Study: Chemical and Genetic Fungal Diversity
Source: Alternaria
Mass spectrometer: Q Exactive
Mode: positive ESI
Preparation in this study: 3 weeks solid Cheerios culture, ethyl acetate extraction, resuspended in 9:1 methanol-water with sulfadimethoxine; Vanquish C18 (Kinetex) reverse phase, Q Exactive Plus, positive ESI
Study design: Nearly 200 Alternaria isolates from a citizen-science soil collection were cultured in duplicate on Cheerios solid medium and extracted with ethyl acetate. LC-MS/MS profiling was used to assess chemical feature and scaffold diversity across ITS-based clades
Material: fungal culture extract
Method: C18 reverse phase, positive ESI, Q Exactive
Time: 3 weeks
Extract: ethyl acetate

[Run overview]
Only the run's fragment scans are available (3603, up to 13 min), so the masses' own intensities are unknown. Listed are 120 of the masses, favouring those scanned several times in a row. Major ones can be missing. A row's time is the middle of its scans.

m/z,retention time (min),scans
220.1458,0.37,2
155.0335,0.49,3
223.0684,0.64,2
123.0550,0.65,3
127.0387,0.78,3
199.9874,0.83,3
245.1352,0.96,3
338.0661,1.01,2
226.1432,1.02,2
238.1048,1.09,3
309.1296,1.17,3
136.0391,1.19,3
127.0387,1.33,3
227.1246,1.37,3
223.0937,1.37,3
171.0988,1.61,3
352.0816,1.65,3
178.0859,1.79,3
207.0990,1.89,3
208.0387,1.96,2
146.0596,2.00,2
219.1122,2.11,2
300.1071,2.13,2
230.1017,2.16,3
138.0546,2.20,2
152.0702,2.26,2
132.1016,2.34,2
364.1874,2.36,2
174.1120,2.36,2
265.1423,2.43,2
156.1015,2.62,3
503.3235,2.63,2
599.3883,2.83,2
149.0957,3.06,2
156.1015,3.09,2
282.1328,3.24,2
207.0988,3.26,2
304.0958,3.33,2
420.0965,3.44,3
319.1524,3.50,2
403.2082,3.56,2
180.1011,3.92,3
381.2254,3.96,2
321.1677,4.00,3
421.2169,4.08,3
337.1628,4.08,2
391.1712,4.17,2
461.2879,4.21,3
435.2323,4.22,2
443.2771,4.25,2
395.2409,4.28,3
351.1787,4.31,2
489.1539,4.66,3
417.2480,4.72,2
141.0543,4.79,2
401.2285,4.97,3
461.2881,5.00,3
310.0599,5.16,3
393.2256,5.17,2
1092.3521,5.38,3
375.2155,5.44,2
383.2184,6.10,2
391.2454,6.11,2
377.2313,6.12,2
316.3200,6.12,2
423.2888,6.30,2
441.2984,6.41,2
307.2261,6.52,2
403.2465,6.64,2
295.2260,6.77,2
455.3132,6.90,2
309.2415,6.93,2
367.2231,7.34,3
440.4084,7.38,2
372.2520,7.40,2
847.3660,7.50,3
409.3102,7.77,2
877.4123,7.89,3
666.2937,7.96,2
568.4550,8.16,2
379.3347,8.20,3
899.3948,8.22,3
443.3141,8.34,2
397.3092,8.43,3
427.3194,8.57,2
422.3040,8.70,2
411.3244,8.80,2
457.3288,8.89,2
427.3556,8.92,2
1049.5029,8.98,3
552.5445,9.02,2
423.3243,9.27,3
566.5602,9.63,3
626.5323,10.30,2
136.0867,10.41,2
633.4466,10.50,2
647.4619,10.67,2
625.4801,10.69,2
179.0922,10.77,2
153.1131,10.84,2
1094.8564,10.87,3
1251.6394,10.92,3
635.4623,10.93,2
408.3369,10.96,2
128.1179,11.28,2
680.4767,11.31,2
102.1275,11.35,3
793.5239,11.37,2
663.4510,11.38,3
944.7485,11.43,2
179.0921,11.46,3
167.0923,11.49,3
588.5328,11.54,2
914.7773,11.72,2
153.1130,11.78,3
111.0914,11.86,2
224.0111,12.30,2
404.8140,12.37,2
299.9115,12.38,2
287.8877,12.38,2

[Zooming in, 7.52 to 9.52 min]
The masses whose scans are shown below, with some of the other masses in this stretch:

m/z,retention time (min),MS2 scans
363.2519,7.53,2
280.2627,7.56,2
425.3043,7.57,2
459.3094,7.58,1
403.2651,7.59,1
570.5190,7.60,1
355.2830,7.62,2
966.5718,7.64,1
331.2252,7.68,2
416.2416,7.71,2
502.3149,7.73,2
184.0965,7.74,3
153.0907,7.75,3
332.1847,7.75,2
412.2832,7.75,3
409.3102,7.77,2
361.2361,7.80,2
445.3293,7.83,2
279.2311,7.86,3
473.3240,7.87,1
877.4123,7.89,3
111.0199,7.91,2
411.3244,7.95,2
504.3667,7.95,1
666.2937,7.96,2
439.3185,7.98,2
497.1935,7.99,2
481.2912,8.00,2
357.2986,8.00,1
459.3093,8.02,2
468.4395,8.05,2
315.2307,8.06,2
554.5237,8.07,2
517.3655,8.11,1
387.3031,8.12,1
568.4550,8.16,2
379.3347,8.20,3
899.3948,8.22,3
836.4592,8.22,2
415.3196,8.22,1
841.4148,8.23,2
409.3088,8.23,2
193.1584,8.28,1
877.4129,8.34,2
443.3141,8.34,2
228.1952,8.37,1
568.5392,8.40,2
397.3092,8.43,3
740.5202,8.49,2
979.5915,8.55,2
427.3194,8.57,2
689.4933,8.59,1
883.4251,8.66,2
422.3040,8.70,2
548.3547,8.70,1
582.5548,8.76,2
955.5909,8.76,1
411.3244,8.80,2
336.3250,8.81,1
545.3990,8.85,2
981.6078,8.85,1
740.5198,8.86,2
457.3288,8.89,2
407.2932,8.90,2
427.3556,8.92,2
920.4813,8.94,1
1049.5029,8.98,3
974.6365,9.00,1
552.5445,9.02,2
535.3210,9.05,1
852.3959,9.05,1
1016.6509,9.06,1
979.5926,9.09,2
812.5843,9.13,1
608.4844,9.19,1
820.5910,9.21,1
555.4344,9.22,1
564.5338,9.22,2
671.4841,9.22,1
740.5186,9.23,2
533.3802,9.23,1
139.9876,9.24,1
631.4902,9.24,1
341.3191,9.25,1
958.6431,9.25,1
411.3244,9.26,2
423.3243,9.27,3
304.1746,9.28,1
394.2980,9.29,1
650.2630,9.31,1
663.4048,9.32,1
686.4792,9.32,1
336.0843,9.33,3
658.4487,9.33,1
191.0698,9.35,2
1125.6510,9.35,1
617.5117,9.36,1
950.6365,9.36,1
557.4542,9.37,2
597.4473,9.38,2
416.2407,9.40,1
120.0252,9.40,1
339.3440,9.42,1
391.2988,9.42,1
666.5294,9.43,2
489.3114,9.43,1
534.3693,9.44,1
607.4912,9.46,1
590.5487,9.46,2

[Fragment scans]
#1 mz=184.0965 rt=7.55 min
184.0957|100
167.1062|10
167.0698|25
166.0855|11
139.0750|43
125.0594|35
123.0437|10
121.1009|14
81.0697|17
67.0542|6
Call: C9H14NO3+; most likely C9H13NO3 as [M+H]+. No structure assigned.
Ranked candidates for C9H13NO3 [M+H]+: 0.20 3-Aipta, CC(=O)C1=C(O)C(C(C)C)NC1=O; 0.80 other
Fragment ions: 67.0542 C5H7+; 81.0697 C6H9+; 123.0437 C7H7O2+ (loss of C2H7NO); 125.0594 C7H9O2+ (loss of C2H5NO); 139.0750 C8H11O2+ (loss of CH3NO); 166.0855 C9H12NO2+ (loss of H2O); 167.0698 C9H11O3+ (loss of NH3); 184.0957 C9H14NO3+ (precursor)

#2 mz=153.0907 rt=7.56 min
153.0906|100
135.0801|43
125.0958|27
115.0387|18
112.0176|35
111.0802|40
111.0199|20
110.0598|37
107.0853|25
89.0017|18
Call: Composition C9H13O2+; not identified further.
Fragment ions: 107.0853 C8H11+ (loss of CH2O2); 111.0802 C7H11O+ (loss of C2H2O); 125.0958 C8H13O+ (loss of CO); 135.0801 C9H11O+ (loss of H2O); 153.0906 C9H13O2+ (precursor)

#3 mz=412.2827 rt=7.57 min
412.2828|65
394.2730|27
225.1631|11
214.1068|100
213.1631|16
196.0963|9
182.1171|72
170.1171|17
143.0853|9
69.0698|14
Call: Composition C26H38NO3+; not identified further.
Fragment ions: 69.0698 C5H9+; 143.0853 C11H11+; 170.1171 C9H16NO2+; 182.1171 C10H16NO2+; 196.0963 C10H14NO3+; 213.1631 C16H21+; 225.1631 C17H21+; 394.2730 C26H36NO2+ (loss of H2O); 412.2828 C26H38NO3+ (precursor)

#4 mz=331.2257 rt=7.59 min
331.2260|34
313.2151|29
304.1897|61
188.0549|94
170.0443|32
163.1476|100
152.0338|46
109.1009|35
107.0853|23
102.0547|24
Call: Composition C21H31O3+; not identified further.
Fragment ions: 107.0853 C8H11+; 109.1009 C8H13+; 163.1476 C12H19+; 313.2151 C21H29O2+ (loss of H2O); 331.2260 C21H31O3+ (precursor)

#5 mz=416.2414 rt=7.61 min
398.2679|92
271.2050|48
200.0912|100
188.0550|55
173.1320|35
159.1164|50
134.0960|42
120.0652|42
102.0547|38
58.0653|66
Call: C24H34NO5+; most likely C24H33NO5 as [M+H]+. No structure assigned.
Fragment ions: 58.0653 C3H8N+; 102.0547 C4H8NO2+; 120.0652 C4H10NO3+; 134.0960 C9H12N+; 159.1164 C12H15+; 173.1320 C13H17+; 188.0550 C7H10NO5+; 200.0912 C9H14NO4+; 271.2050 C19H27O+

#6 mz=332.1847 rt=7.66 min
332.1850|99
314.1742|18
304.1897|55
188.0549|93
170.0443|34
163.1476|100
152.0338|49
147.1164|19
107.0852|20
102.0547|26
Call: Composition C19H26NO4+; not identified further.
Fragment ions: 102.0547 C4H8NO2+; 107.0852 C8H11+; 147.1164 C11H15+; 152.0338 C7H6NO3+; 163.1476 C12H19+; 170.0443 C7H8NO4+; 304.1897 C18H26NO3+ (loss of CO); 314.1742 C19H24NO3+ (loss of H2O); 332.1850 C19H26NO4+ (precursor)

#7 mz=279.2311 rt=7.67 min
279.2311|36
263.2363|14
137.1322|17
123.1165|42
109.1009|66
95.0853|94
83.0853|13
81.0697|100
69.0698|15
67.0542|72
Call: Composition C18H31O2+; not identified further.
Fragment ions: 67.0542 C5H7+; 69.0698 C5H9+; 81.0697 C6H9+; 83.0853 C6H11+; 95.0853 C7H11+; 109.1009 C8H13+; 123.1165 C9H15+; 137.1322 C10H17+; 279.2311 C18H31O2+ (precursor)

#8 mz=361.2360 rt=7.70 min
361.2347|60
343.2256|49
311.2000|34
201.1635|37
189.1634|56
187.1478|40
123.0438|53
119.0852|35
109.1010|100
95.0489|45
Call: Composition C22H33O4+; not identified further.
Fragment ions: 95.0489 C6H7O+; 109.1010 C8H13+; 119.0852 C9H11+; 123.0438 C7H7O2+; 187.1478 C14H19+; 189.1634 C14H21+; 201.1635 C15H21+; 311.2000 C21H27O2+; 343.2256 C22H31O3+ (loss of H2O); 361.2347 C22H33O4+ (precursor)

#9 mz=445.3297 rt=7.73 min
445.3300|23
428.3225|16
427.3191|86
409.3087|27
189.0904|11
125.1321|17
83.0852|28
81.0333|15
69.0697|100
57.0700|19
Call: Composition C28H45O4+; not identified further.
Fragment ions: 57.0700 C4H9+; 69.0697 C5H9+; 81.0333 C5H5O+; 83.0852 C6H11+; 125.1321 C9H17+; 189.0904 C12H13O2+; 409.3087 C28H41O2+ (loss of 2 H2O); 427.3191 C28H43O3+ (loss of H2O); 445.3300 C28H45O4+ (precursor)

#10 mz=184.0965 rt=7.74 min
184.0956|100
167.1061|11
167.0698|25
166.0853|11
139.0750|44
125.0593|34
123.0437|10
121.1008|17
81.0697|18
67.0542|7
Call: C9H14NO3+; most likely C9H13NO3 as [M+H]+. No structure assigned.
Ranked candidates for C9H13NO3 [M+H]+: 0.20 3-Aipta, CC(=O)C1=C(O)C(C(C)C)NC1=O; 0.80 other
Fragment ions: 67.0542 C5H7+; 81.0697 C6H9+; 123.0437 C7H7O2+ (loss of C2H7NO); 125.0593 C7H9O2+ (loss of C2H5NO); 139.0750 C8H11O2+ (loss of CH3NO); 166.0853 C9H12NO2+ (loss of H2O); 167.0698 C9H11O3+ (loss of NH3); 184.0956 C9H14NO3+ (precursor)

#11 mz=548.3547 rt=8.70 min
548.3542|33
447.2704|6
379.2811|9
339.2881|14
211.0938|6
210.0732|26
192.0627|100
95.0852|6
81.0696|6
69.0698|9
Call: C29H51NNaO7+; most likely C29H51NO7 as [M+Na]+. No structure assigned.
Fragment ions: 69.0698 C5H9+; 81.0696 C6H9+; 95.0852 C7H11+; 192.0627 C8H11NNaO3+; 210.0732 C8H13NNaO4+; 211.0938 C9H16NaO4+; 339.2881 C21H39O3+; 379.2811 C21H40NaO4+; 447.2704 C24H40NaO6+; 548.3542 C29H51NNaO7+ (precursor)

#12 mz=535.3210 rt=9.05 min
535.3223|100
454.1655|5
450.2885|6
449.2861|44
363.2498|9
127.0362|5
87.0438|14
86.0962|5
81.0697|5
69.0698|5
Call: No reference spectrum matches. No formula scored well. By mass alone: 87.0438 C4H7O2+, 86.0962 C5H12N+, 81.0697 C6H9+, 69.0698 C5H9+.

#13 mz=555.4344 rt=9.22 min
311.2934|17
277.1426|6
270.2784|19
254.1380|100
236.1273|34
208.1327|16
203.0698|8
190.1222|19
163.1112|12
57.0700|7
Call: Best ion formula, uncertain: C31H59N2O6+.
Fragment ions: 57.0700 C4H9+; 163.1112 C11H15O+; 190.1222 C12H16NO+; 203.0698 C12H11O3+; 208.1327 C12H18NO2+; 236.1273 C13H18NO3+; 254.1380 C13H20NO4+; 270.2784 C17H36NO+; 277.1426 C16H21O4+; 311.2934 C20H39O2+

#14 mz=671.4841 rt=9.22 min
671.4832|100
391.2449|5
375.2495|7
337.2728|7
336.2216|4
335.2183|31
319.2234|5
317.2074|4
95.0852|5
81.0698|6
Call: Best ion formula, uncertain: C39H68NaO7+.
Fragment ions: 81.0698 C6H9+; 95.0852 C7H11+; 317.2074 C18H30NaO3+; 319.2234 C18H32NaO3+; 335.2183 C18H32NaO4+; 337.2728 C21H37O3+; 375.2495 C21H36NaO4+; 391.2449 C21H36NaO5+; 671.4832 C39H68NaO7+ (precursor)

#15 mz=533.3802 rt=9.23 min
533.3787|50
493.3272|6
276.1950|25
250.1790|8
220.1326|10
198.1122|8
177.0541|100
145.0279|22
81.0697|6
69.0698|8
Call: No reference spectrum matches. No formula scored well. By mass alone: 81.0697 C6H9+, 69.0698 C5H9+.

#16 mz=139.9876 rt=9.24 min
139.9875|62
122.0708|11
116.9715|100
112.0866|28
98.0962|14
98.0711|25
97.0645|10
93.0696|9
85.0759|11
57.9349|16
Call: Reads as inorganic or metal-containing ion. A better scan would help confirm this.

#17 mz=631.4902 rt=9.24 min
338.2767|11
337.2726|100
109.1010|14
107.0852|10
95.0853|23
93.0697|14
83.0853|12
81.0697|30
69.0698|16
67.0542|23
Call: Best ion formula, uncertain: C39H67O6+.
Fragment ions: 67.0542 C5H7+; 69.0698 C5H9+; 81.0697 C6H9+; 83.0853 C6H11+; 93.0697 C7H9+; 95.0853 C7H11+; 107.0852 C8H11+; 109.1010 C8H13+; 337.2726 C21H37O3+

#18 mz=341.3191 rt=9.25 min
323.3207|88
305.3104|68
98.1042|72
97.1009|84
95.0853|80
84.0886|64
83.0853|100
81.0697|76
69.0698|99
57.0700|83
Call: Composition C25H41+; not identified further. A better scan would help confirm this.
Fragment ions: 57.0700 C4H9+; 69.0698 C5H9+; 81.0697 C6H9+; 83.0853 C6H11+; 95.0853 C7H11+; 97.1009 C7H13+

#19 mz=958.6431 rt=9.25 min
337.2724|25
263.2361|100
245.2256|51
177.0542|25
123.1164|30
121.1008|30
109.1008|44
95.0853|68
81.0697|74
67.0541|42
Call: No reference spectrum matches. No formula scored well. By mass alone: 123.1164 C9H15+, 109.1008 C8H13+, 95.0853 C7H11+, 81.0697 C6H9+, 67.0541 C5H7+.

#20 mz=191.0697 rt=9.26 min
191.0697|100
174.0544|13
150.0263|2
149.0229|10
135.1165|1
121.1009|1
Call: Reads as calcium adduct ion (CaC5H15N2O3+). A better scan would help confirm this.

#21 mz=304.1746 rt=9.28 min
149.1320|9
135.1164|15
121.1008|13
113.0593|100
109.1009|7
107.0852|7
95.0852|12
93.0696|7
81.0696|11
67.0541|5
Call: [M+NH4]+ of C14H22O6; best candidate, uncertain: C=C(C)C(=O)OCCOCCOCCOC(=O)C(=C)C.
Ranked candidates for C14H22O6 [M+NH4]+: 0.68 C=C(C)C(=O)OCCOCCOCCOC(=O)C(=C)C; 0.32 other
Fragment ions: 67.0541 C5H7+; 81.0696 C6H9+; 93.0696 C7H9+; 95.0852 C7H11+; 107.0852 C8H11+; 109.1009 C8H13+; 113.0593 C6H9O2+; 135.1164 C10H15+; 149.1320 C11H17+

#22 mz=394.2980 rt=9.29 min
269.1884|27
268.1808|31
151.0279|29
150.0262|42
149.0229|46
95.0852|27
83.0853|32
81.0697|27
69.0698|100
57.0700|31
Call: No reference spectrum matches. No formula scored well. By mass alone: 95.0852 C7H11+, 83.0853 C6H11+, 81.0697 C6H9+, 69.0698 C5H9+, 57.0700 C4H9+.

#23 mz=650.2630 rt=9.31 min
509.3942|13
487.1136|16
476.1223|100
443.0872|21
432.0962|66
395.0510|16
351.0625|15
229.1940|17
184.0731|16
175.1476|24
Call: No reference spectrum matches. No formula scored well.

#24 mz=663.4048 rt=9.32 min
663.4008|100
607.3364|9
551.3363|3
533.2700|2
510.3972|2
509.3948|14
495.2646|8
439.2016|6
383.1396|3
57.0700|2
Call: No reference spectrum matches. No formula scored well. By mass alone: 57.0700 C4H9+.

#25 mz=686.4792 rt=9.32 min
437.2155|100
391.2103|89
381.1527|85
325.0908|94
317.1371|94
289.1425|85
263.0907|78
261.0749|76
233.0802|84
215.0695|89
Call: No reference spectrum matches. No formula scored well.

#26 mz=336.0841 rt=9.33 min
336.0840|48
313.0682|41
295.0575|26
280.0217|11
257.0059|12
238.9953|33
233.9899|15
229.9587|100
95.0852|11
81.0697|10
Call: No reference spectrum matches. No formula scored well. Losses from the precursor: C4H8 to 280.0217. By mass alone: 95.0852 C7H11+, 81.0697 C6H9+.

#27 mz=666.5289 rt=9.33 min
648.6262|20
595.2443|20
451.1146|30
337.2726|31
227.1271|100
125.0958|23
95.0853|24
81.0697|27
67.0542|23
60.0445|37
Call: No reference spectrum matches. Candidate ion formulas, none certain: C39H72NO7+, score 0.61. Under C39H72NO7+: assigned product ions: 337.2726 C21H37O3+, 227.1271 C12H19O4+, 125.0958 C8H13O+, 95.0853 C7H11+, 81.0697 C6H9+, 67.0542 C5H7+, 60.0445 C2H6NO+.

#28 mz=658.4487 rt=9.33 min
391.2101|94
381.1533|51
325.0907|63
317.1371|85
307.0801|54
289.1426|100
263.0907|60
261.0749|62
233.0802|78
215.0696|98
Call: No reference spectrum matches. No formula scored well.

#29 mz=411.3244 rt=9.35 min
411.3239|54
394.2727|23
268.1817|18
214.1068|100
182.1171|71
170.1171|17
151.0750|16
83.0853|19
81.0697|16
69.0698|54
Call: Best ion formula, uncertain: C28H43O2+. The call may need more than this one scan.
Fragment ions: 69.0698 C5H9+; 81.0697 C6H9+; 83.0853 C6H11+; 151.0750 C9H11O2+; 268.1817 C19H24O+•; 411.3239 C28H43O2+ (precursor)

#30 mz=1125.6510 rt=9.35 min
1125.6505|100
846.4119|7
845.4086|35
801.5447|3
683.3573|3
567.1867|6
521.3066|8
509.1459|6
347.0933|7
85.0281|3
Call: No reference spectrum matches. No formula scored well. By mass alone: 85.0281 C4H5O2+.

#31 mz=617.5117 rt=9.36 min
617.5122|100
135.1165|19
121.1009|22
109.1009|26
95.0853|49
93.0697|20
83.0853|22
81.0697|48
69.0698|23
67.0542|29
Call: Best ion formula, uncertain: C39H69O5+.
Fragment ions: 67.0542 C5H7+; 69.0698 C5H9+; 81.0697 C6H9+; 83.0853 C6H11+; 93.0697 C7H9+; 95.0853 C7H11+; 109.1009 C8H13+; 135.1165 C10H15+; 617.5122 C39H69O5+ (precursor)

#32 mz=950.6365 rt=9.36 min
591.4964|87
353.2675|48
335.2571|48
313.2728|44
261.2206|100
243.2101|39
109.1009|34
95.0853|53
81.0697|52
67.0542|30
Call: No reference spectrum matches. No formula scored well. By mass alone: 109.1009 C8H13+, 95.0853 C7H11+, 81.0697 C6H9+, 67.0542 C5H7+.

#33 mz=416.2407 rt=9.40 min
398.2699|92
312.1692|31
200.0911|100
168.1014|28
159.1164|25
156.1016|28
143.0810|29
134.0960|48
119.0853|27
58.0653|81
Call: C24H34NO5+; most likely C24H33NO5 as [M+H]+. No structure assigned. A better scan would help confirm this.
Fragment ions: 58.0653 C3H8N+; 119.0853 C9H11+; 134.0960 C9H12N+; 156.1016 C8H14NO2+; 159.1164 C12H15+; 168.1014 C9H14NO2+; 200.0911 C9H14NO4+

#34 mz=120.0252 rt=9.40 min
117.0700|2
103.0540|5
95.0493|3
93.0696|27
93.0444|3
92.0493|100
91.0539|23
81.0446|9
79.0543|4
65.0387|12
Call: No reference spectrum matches. No formula scored well.

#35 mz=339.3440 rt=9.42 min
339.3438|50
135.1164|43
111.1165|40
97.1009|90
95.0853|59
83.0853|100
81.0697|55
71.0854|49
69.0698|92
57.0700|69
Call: C22H44NO+; most likely C22H43NO as [M+H]+. No structure assigned. The selected precursor is its M+1 isotope peak.

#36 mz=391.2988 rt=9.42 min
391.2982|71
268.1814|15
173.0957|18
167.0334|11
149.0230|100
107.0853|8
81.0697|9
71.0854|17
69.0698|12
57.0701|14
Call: Best ion formula, uncertain: C28H39O+. This ion alone may not settle the call.

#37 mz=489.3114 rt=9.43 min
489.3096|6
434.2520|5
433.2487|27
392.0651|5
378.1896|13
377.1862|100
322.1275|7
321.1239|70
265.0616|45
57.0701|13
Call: C29H46O4P+; most likely C29H45O4P as [M+H]+. No structure assigned.
Fragment ions: 57.0701 C4H9+; 265.0616 C13H14O4P+; 321.1239 C17H22O4P+; 377.1862 C21H30O4P+; 433.2487 C25H38O4P+ (loss of C4H8); 489.3096 C29H46O4P+ (precursor)

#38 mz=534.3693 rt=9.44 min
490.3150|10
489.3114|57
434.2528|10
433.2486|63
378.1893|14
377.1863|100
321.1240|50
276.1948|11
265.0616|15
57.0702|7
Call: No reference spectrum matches. Candidate ion formulas, none certain: C31H53NO4P+, score 0.21. Losses from the precursor: C2H7N to 489.3114. By mass alone: 57.0702 C4H9+.

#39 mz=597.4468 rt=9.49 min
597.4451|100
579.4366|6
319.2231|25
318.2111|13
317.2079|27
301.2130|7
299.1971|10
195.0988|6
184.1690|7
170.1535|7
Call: C36H62NaO5+; most likely C36H62O5 as [M+Na]+. No structure assigned.
Fragment ions: 195.0988 C9H16NaO3+; 299.1971 C18H28NaO2+; 301.2130 C18H30NaO2+; 317.2079 C18H30NaO3+; 319.2231 C18H32NaO3+; 579.4366 C36H60NaO4+ (loss of H2O); 597.4451 C36H62NaO5+ (precursor)

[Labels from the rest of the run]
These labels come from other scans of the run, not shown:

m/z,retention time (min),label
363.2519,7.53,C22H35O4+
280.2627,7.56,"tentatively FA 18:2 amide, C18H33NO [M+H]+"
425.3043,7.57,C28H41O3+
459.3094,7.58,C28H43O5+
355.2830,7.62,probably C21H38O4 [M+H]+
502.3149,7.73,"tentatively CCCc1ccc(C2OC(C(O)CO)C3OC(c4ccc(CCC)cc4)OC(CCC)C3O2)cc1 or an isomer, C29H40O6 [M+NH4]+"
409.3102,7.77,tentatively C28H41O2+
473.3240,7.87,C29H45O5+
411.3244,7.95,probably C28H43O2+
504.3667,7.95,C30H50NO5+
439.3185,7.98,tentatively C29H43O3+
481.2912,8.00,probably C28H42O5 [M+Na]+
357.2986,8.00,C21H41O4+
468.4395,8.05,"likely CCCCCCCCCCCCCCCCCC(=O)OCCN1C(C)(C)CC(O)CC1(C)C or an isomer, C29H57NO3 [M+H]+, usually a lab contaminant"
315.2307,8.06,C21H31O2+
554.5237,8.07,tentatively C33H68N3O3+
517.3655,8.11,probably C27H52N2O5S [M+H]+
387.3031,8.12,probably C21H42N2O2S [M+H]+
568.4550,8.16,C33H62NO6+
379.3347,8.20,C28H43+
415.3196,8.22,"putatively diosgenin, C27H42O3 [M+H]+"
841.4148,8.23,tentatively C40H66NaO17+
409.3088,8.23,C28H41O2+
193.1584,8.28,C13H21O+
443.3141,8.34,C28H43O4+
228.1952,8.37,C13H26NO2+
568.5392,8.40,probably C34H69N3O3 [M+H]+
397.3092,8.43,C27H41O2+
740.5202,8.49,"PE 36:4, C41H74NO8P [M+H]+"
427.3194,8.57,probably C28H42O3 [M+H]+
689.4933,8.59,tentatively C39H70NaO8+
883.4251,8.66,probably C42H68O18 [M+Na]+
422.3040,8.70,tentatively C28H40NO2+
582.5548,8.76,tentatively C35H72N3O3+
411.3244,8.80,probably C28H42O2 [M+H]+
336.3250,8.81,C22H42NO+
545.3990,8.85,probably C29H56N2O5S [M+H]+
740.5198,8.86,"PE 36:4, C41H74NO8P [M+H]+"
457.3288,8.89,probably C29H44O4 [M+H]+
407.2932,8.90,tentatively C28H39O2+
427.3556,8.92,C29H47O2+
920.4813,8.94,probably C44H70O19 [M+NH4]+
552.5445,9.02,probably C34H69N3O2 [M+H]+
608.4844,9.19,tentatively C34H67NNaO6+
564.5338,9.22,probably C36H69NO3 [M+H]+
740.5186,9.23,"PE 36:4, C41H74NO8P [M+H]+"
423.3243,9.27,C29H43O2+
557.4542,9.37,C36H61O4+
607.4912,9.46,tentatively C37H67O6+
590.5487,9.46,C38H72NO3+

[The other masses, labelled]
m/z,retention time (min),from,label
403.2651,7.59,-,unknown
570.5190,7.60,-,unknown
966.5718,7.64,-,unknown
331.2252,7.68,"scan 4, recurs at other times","C21H31O3+ (perhaps background, or a peak's tail)"
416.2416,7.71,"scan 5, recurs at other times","probably C24H33NO5 [M+H]+ (perhaps background, or a peak's tail)"
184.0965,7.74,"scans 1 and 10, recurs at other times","probably C9H13NO3 [M+H]+ (perhaps background, or a peak's tail)"
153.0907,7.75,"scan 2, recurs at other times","C9H13O2+ (perhaps background, or a peak's tail)"
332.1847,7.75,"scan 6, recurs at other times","C19H26NO4+ (perhaps background, or a peak's tail)"
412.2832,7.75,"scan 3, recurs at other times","C26H38NO3+ (perhaps background, or a peak's tail)"
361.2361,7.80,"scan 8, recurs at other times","C22H33O4+ (perhaps background, or a peak's tail)"
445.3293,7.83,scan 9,C28H45O4+
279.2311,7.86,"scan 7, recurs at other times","C18H31O2+ (perhaps background, or a peak's tail)"
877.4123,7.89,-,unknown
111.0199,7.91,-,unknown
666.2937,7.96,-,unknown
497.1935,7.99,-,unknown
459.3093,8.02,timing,probably [M+H]+ of the molecule that gives 481.2912 (C28H42O5)
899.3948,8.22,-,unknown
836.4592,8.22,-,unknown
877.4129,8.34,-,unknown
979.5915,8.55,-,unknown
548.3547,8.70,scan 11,probably C29H51NO7 [M+Na]+
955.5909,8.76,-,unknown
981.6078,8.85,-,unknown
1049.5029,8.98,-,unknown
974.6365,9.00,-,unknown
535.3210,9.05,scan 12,unknown
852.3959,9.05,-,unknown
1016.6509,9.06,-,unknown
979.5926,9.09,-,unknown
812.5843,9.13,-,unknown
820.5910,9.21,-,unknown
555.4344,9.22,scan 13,tentatively C31H59N2O6+
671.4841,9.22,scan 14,tentatively C39H68NaO7+
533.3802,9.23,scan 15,unknown
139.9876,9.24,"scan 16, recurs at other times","probably an inorganic or metal-containing ion (perhaps background, or a peak's tail)"
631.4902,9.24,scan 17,tentatively C39H67O6+
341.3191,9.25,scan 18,probably C25H41+
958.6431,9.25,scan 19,unknown
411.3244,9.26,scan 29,tentatively C28H43O2+
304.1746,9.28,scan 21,"tentatively C=C(C)C(=O)OCCOCCOCCOC(=O)C(=C)C, C14H22O6 [M+NH4]+, usually a lab contaminant"
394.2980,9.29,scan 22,unknown
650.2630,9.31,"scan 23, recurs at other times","unknown (perhaps background, or a peak's tail)"
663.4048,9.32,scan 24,unknown
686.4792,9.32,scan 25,unknown
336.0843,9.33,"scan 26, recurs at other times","unknown (perhaps background, or a peak's tail)"
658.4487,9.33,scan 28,unknown
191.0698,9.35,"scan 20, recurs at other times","probably a calcium adduct ion (perhaps background, or a peak's tail)"
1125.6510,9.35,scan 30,unknown
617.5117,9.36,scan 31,tentatively C39H69O5+
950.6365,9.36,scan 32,unknown
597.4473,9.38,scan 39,probably C36H62O5 [M+Na]+
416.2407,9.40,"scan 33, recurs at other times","probably C24H33NO5 [M+H]+ (perhaps background, or a peak's tail)"
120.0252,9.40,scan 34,unknown
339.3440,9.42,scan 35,perhaps an isotope peak of C22H44NO+
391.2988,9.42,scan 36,tentatively C28H39O+
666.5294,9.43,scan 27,unknown
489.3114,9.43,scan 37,probably C29H45O4P [M+H]+
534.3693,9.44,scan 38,unknown

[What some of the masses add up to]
- At 8.00 min, 2 masses probably come from one molecule, C28H42O5: 481.2912 [M+Na]+ and 459.3093 [M+H]+.